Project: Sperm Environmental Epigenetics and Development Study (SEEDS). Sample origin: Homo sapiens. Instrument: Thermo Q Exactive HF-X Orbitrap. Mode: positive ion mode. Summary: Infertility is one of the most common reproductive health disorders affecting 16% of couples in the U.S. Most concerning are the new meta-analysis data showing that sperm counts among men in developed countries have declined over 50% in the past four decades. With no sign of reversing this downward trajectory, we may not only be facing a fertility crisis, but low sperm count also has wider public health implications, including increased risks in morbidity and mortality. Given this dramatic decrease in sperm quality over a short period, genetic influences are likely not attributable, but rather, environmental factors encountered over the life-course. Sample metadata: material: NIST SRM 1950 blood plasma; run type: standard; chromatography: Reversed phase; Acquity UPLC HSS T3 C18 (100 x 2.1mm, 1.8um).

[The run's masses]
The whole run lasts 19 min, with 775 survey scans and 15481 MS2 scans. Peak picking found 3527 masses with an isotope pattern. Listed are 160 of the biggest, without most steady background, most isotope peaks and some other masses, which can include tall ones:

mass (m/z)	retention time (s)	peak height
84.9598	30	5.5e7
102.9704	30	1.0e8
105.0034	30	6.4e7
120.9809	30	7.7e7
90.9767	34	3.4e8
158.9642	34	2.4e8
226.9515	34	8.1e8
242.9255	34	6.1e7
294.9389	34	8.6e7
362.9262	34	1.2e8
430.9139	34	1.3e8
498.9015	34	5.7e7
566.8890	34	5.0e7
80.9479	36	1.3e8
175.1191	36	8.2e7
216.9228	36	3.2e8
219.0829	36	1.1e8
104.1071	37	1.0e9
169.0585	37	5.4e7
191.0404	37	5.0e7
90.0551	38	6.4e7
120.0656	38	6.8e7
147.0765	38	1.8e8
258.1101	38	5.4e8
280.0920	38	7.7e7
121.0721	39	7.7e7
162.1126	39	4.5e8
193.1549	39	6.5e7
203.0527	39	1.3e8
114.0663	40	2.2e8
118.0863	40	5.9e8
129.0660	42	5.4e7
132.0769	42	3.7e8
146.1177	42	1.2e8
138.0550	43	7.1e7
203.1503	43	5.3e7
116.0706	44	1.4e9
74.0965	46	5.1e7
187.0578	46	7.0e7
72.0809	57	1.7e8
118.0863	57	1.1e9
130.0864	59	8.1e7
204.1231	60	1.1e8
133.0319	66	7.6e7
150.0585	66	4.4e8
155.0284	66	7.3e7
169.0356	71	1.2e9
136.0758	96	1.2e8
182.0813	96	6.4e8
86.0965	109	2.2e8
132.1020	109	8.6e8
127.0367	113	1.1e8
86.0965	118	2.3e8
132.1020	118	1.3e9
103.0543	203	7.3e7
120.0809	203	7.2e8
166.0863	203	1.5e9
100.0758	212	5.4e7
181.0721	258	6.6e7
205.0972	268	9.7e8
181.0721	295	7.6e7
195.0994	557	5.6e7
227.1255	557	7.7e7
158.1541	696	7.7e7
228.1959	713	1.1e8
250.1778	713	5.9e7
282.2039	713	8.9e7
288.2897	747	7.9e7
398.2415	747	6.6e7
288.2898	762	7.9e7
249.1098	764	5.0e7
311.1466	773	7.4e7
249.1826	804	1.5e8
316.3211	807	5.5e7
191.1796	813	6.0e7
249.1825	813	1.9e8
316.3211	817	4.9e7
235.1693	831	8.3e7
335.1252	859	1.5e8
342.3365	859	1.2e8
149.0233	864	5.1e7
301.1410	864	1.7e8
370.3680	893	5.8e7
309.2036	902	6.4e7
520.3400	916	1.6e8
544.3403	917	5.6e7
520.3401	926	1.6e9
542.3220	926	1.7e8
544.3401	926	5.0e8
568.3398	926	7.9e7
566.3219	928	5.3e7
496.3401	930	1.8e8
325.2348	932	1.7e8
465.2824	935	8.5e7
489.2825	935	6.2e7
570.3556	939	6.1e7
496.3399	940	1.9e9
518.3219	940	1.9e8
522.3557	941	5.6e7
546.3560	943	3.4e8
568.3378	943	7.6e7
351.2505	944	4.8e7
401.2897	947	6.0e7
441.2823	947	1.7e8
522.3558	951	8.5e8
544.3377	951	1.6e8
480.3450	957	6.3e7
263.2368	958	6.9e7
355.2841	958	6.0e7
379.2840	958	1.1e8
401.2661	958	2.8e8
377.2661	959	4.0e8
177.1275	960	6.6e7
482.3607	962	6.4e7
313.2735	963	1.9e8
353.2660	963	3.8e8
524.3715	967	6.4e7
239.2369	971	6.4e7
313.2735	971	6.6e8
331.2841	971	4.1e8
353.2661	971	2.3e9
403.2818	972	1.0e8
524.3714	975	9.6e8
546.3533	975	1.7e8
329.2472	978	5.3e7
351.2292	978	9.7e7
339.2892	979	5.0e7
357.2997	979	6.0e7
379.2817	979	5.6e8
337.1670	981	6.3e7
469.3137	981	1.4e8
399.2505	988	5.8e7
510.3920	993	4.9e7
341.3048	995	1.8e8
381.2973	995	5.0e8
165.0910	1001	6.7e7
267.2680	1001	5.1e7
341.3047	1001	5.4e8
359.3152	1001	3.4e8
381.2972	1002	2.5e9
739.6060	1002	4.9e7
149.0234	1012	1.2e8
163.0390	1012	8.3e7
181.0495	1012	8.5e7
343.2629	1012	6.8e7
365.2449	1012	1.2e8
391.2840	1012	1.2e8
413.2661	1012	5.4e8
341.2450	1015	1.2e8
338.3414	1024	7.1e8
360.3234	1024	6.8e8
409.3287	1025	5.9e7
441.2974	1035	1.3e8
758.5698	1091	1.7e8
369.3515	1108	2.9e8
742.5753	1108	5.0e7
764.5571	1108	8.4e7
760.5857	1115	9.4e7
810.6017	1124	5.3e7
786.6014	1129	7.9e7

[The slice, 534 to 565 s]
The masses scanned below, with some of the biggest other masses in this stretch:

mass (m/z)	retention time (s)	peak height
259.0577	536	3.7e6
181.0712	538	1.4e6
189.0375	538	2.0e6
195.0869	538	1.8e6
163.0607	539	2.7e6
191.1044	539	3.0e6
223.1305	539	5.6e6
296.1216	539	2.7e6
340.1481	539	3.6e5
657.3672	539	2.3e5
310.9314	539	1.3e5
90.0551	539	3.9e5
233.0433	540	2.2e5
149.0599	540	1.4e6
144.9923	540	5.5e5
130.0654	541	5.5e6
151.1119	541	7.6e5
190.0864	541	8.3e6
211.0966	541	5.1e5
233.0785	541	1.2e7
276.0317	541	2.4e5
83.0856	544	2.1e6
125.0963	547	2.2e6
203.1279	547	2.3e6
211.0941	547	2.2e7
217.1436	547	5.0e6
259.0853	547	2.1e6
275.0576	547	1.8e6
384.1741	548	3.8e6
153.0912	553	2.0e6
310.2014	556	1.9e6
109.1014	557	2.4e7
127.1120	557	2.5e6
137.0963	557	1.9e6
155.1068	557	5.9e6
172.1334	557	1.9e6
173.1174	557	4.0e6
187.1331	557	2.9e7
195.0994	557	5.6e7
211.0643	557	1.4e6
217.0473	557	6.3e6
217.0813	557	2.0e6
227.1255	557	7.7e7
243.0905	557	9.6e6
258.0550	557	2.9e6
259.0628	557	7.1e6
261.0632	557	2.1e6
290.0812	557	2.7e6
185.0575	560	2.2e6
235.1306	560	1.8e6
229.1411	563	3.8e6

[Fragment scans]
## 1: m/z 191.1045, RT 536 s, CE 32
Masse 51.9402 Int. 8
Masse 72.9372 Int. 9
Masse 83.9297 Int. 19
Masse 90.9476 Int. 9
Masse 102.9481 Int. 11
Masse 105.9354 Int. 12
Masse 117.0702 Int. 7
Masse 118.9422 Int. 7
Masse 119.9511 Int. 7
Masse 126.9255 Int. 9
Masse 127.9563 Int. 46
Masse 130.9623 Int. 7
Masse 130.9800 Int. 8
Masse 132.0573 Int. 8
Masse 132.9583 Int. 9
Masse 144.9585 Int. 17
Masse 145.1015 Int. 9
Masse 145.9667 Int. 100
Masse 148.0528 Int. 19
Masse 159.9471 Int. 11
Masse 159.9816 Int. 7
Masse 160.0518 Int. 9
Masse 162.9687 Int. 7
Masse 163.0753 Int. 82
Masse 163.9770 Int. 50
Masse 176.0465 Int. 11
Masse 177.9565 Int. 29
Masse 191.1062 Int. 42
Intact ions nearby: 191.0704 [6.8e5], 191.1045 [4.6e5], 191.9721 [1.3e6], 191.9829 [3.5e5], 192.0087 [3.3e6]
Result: Reads as inorganic or metal-containing ion. The spectrum may be mixed.

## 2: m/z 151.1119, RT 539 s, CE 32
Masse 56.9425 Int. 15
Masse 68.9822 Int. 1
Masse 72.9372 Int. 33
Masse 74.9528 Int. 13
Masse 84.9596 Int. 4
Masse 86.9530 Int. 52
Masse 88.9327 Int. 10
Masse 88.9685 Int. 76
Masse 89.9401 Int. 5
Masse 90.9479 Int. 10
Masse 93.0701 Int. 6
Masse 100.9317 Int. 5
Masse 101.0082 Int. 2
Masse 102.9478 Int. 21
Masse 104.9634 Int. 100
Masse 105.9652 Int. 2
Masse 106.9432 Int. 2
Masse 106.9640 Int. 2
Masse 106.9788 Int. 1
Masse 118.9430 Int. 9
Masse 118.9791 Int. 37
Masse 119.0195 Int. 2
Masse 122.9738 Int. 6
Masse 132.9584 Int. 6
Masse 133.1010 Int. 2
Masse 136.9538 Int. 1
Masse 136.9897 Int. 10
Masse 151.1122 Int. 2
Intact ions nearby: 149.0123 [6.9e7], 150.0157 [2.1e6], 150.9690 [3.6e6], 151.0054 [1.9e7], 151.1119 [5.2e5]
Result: Best ion formula, uncertain: C10H15O+. This ion alone may not settle the call. Some main peaks are unassigned, so the spectrum may be mixed. The spectrum may be mixed.

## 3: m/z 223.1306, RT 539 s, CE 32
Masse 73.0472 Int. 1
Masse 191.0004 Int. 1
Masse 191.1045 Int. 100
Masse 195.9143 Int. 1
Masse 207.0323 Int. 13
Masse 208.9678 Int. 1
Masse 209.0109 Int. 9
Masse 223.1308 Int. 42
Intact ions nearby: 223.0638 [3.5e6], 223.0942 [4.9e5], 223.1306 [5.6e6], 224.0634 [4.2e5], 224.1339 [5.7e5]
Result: Likely formula C11H20O3 ([M+Na]+, ion C11H20NaO3+).
Peak assignments: m/z 191.1045 C10H16NaO2+ (loss of CH4O); m/z 223.1308 C11H20NaO3+ precursor

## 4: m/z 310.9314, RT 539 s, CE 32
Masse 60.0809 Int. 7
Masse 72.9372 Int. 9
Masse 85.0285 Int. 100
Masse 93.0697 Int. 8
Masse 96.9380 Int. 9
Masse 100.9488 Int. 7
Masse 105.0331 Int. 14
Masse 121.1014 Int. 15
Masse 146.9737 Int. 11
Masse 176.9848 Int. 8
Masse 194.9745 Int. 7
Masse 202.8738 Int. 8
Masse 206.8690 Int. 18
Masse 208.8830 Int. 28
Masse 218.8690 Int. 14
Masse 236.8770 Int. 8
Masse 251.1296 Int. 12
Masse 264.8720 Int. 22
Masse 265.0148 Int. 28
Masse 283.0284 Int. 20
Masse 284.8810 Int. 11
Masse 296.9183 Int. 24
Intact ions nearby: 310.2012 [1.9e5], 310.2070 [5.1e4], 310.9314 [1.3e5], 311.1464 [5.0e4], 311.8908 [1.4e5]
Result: Reads as inorganic or metal-containing ion. The spectrum may be mixed.

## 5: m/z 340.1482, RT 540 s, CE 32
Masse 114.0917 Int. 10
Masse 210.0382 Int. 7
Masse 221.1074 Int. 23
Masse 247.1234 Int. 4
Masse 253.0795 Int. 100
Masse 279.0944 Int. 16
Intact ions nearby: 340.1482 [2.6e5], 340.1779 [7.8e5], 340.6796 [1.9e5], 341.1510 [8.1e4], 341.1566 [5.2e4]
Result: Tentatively Quetiapine Hydroxy Impurity, OCCN1CCN(C2=Nc3ccccc3Sc3ccccc32)CC1 (C19H21N3OS, [M+H]+). Class: Benzothiazepines. The spectrum may be mixed.
Peak assignments: m/z 114.0917 C6H12NO+; m/z 210.0382 C13H8NS+; m/z 221.1074 C15H13N2+; m/z 253.0795 C15H13N2S+ (loss of C4H9NO); m/z 279.0944 C17H15N2S+ (loss of C2H7NO)
Candidates for C19H21N3OS [M+H]+, with the chance of each: Quetiapine Hydroxy Impurity, OCCN1CCN(C2=Nc3ccccc3Sc3ccccc32)CC1: 0.70; [CH2-][S+]1C2=C(C=C=C2)C(N2CCN(CCO)CC2)=Nc2ccccc21 (in silico): 0.03; something else: 0.27

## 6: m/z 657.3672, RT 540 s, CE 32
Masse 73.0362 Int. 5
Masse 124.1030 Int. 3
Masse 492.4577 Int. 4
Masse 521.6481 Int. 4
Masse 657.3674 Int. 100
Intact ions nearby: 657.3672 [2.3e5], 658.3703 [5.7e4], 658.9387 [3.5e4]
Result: Composition C28H58NaO15+; not identified further. This ion alone may not settle the call.

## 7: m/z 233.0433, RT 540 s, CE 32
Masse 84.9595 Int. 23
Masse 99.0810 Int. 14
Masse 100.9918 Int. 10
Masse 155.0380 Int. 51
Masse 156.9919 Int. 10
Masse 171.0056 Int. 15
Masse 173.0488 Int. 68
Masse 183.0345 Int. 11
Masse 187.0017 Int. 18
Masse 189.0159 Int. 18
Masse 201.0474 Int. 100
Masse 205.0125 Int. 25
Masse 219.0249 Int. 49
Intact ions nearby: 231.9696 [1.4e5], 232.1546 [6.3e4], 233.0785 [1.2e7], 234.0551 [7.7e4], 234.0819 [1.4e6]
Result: Unassigned. The spectrum may be mixed.

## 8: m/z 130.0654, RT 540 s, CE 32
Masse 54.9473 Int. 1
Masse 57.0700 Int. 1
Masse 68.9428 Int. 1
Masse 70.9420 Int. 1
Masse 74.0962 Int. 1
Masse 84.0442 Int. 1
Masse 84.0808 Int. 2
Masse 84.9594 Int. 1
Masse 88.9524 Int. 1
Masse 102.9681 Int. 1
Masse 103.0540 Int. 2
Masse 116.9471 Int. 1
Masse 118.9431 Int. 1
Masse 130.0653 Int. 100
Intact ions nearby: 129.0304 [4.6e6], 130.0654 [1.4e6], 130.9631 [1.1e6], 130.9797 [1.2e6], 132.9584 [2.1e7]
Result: Composition C9H8N+; not identified further. Possibly formed in the source.

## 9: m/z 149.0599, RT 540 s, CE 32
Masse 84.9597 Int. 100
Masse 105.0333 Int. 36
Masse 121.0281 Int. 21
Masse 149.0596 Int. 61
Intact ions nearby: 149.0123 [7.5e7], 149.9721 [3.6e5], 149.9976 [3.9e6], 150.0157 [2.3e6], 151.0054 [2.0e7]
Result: Best ion formula, uncertain: C9H9O2+. Possibly formed in the source. The spectrum may be mixed.

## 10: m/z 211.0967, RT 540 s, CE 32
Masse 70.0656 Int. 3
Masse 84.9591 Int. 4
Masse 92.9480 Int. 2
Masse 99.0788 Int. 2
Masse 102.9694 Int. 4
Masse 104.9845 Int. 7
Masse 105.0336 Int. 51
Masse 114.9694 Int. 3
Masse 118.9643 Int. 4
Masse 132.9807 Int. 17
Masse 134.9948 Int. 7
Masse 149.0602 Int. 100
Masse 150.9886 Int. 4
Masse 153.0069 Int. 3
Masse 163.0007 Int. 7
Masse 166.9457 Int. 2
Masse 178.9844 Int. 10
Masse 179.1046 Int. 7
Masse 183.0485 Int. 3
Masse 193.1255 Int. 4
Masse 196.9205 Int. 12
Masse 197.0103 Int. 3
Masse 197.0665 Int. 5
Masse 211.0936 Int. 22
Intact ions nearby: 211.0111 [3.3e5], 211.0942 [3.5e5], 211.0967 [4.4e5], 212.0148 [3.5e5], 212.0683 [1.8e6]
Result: Best ion formula, uncertain: C11H15O4+. The spectrum may be mixed.
Peak assignments: m/z 105.0336 C7H5O+; m/z 149.0602 C9H9O2+ (loss of C2H6O2)
Candidates for C11H14O4 [M+H]+, with the chance of each: 2-(2-Hydroxyethoxy)ethyl benzoate, O=C(OCCOCCO)c1ccccc1: 0.39; something else: 0.61

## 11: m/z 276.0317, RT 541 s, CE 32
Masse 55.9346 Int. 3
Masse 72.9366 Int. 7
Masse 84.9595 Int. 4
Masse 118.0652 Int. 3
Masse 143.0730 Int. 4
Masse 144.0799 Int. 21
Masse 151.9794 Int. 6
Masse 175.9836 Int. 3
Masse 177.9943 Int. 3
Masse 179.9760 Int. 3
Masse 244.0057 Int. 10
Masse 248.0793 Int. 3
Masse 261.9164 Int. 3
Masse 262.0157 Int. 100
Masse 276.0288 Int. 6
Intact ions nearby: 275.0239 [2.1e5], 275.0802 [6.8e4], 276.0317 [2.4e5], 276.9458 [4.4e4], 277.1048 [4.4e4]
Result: Not annotated.

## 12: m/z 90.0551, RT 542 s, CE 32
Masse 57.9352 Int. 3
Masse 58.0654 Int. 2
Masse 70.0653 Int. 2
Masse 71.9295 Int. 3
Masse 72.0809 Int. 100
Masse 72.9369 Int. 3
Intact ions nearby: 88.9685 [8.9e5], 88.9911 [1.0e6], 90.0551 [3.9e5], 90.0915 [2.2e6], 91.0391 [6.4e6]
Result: Best ion formula, uncertain: C3H8NO2+. Some main peaks are unassigned, so the spectrum may be mixed. The spectrum may be mixed.

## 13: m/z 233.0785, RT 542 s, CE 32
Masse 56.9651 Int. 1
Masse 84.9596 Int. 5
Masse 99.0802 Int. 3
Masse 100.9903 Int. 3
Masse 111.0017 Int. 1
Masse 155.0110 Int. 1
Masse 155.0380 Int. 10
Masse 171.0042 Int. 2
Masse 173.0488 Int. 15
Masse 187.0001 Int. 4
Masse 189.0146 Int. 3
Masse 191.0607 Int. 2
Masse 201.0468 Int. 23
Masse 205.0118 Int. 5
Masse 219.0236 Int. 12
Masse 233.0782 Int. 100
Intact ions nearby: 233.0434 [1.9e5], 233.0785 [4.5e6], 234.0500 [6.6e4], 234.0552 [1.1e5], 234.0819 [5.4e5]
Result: Best ion formula, uncertain: C11H14NaO4+. This ion alone may not settle the call.

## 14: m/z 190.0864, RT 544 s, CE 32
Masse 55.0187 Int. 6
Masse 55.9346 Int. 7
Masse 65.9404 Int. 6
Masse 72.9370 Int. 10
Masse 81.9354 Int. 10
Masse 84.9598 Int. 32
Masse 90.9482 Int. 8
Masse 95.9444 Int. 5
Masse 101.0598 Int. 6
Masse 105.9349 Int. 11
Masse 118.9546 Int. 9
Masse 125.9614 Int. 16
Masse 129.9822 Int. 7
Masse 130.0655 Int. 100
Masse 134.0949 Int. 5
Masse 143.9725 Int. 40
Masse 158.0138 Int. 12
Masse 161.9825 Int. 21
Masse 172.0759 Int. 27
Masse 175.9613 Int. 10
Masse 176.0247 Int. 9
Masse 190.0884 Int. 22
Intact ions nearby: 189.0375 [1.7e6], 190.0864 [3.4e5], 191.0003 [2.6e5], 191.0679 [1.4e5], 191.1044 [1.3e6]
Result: Tentatively Indole-3-propionic acid, O=C(O)CCc1c[nH]c2ccccc12 (C11H11NO2, [M+H]+). The spectrum may be mixed.

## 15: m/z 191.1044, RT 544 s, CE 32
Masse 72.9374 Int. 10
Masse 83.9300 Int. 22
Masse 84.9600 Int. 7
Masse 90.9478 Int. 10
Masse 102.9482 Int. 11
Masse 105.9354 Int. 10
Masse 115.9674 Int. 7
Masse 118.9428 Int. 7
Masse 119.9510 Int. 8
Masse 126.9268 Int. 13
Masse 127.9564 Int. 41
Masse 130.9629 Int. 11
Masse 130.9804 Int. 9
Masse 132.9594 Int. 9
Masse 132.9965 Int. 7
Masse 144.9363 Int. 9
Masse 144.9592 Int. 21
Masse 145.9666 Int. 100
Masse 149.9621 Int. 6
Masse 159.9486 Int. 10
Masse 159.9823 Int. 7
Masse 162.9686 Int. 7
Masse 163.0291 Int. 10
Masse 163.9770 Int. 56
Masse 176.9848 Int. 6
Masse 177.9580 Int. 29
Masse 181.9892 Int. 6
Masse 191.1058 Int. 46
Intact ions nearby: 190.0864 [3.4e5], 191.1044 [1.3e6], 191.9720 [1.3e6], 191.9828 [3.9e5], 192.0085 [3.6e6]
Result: Reads as inorganic or metal-containing ion.

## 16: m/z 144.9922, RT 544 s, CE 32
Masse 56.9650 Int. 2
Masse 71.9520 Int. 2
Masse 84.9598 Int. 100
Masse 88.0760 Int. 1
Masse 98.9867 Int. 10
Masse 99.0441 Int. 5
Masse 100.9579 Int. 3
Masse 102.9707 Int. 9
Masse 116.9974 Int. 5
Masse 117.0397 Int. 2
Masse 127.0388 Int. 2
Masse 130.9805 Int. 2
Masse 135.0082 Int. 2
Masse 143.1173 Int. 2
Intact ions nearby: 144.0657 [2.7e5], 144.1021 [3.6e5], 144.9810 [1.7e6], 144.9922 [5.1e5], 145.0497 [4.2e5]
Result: Reads as inorganic or metal-containing ion. The spectrum may be mixed.

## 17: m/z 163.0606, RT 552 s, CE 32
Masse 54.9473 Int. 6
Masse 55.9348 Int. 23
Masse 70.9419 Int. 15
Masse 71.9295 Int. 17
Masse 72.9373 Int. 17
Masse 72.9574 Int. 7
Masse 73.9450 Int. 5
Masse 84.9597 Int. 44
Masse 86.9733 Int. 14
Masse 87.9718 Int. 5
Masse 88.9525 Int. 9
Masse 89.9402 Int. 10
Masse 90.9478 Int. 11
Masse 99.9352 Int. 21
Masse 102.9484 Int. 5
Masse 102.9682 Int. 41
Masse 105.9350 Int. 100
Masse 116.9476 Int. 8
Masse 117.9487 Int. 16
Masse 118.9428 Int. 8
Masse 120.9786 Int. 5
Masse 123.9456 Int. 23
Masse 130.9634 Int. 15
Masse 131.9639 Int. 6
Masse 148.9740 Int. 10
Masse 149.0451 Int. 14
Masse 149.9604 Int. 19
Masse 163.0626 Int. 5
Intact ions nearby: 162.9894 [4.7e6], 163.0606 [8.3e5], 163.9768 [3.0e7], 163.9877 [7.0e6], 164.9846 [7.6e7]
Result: Reads as inorganic or metal-containing ion. The spectrum may be mixed.

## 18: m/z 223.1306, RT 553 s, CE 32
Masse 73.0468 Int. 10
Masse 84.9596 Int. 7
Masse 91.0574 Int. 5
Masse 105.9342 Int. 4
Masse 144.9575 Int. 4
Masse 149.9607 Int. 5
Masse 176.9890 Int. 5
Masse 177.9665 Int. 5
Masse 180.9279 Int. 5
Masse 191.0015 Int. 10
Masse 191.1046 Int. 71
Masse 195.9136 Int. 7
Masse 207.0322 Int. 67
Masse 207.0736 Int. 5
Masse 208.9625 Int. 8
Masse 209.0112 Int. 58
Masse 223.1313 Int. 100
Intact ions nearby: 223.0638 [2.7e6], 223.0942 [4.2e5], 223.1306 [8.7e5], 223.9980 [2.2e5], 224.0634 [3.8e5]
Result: Reads as siloxane background ion. The spectrum may be mixed.

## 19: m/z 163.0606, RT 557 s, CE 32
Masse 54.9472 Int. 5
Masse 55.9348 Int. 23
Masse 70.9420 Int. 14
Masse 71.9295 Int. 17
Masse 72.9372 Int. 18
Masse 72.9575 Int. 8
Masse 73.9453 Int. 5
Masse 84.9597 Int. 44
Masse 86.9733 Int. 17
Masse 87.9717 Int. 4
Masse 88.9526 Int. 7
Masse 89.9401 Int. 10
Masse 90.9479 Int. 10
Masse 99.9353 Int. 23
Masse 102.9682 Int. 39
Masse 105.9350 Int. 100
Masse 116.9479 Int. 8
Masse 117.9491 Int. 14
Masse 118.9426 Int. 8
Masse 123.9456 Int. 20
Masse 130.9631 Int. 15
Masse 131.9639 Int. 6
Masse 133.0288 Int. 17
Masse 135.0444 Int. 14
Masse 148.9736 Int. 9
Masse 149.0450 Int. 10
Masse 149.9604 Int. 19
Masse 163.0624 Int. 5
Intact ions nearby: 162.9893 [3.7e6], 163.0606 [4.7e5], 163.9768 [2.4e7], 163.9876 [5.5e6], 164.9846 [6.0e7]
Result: Reads as inorganic or metal-containing ion. The spectrum may be mixed.

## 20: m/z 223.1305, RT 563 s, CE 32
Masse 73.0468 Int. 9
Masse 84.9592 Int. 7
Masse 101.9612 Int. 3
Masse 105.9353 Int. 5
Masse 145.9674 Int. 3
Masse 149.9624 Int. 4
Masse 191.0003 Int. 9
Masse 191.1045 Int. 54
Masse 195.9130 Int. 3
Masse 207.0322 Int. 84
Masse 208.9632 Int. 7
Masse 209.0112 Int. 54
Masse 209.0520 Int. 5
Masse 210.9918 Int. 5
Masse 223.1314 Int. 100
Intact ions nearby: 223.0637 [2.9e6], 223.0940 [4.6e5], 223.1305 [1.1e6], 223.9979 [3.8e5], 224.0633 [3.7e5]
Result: Reads as siloxane background ion. The spectrum may be mixed.

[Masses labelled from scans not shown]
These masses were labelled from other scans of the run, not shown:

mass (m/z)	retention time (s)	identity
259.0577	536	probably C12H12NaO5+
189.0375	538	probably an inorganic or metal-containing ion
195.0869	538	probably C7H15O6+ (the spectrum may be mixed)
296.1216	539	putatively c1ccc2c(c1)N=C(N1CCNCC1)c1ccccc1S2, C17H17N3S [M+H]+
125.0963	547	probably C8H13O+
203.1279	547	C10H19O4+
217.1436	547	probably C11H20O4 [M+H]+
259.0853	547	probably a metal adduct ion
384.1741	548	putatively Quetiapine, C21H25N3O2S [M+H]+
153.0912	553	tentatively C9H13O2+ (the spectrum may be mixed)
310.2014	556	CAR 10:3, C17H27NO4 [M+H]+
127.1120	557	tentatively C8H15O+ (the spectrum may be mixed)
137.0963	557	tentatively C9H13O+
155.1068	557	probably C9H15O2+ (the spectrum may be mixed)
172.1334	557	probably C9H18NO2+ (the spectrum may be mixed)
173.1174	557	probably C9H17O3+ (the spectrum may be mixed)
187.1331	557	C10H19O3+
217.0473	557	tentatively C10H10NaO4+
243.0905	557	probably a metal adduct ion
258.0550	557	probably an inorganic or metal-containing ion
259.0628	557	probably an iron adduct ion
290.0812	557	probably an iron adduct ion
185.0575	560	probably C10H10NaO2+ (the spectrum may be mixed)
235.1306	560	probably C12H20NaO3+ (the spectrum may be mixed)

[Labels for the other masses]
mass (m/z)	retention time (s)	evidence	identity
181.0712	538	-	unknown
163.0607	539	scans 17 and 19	probably an inorganic or metal-containing ion
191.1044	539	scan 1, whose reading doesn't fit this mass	unknown
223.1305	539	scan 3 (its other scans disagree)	probably C11H20O3 [M+Na]+
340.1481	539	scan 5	tentatively Quetiapine Hydroxy Impurity, C19H21N3OS [M+H]+ (the spectrum may be mixed)
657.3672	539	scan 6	probably C28H58NaO15+
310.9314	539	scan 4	probably an inorganic or metal-containing ion
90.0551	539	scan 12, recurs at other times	tentatively C3H8NO2+ (the spectrum may be mixed) (perhaps background, or a peak's tail)
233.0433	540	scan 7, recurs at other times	unknown (perhaps background, or a peak's tail)
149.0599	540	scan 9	tentatively C9H9O2+ (the spectrum may be mixed)
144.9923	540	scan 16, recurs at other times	probably an inorganic or metal-containing ion (perhaps background, or a peak's tail)
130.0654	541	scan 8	probably C9H8N+
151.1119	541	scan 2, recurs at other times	tentatively C10H15O+ (the spectrum may be mixed) (perhaps background, or a peak's tail)
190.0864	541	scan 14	tentatively Indole-3-propionic acid, C11H11NO2 [M+H]+ (the spectrum may be mixed)
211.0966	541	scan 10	tentatively C11H15O4+ (the spectrum may be mixed)
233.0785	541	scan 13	tentatively C11H14NaO4+
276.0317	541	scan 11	unknown
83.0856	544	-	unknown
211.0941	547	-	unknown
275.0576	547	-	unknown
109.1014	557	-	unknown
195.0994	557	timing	probably [M+Na]+ of the molecule that gives 173.1174 (C9H16O3)
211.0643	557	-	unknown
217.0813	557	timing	probably [M+2Na-H]+ of the molecule that gives 173.1174 (C9H16O3)
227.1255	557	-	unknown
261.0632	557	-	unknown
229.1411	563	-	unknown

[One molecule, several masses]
- At 557 s, 3 masses probably come from one molecule, C9H16O3: 173.1174 [M+H]+, 195.0994 [M+Na]+ and 217.0813 [M+2Na-H]+.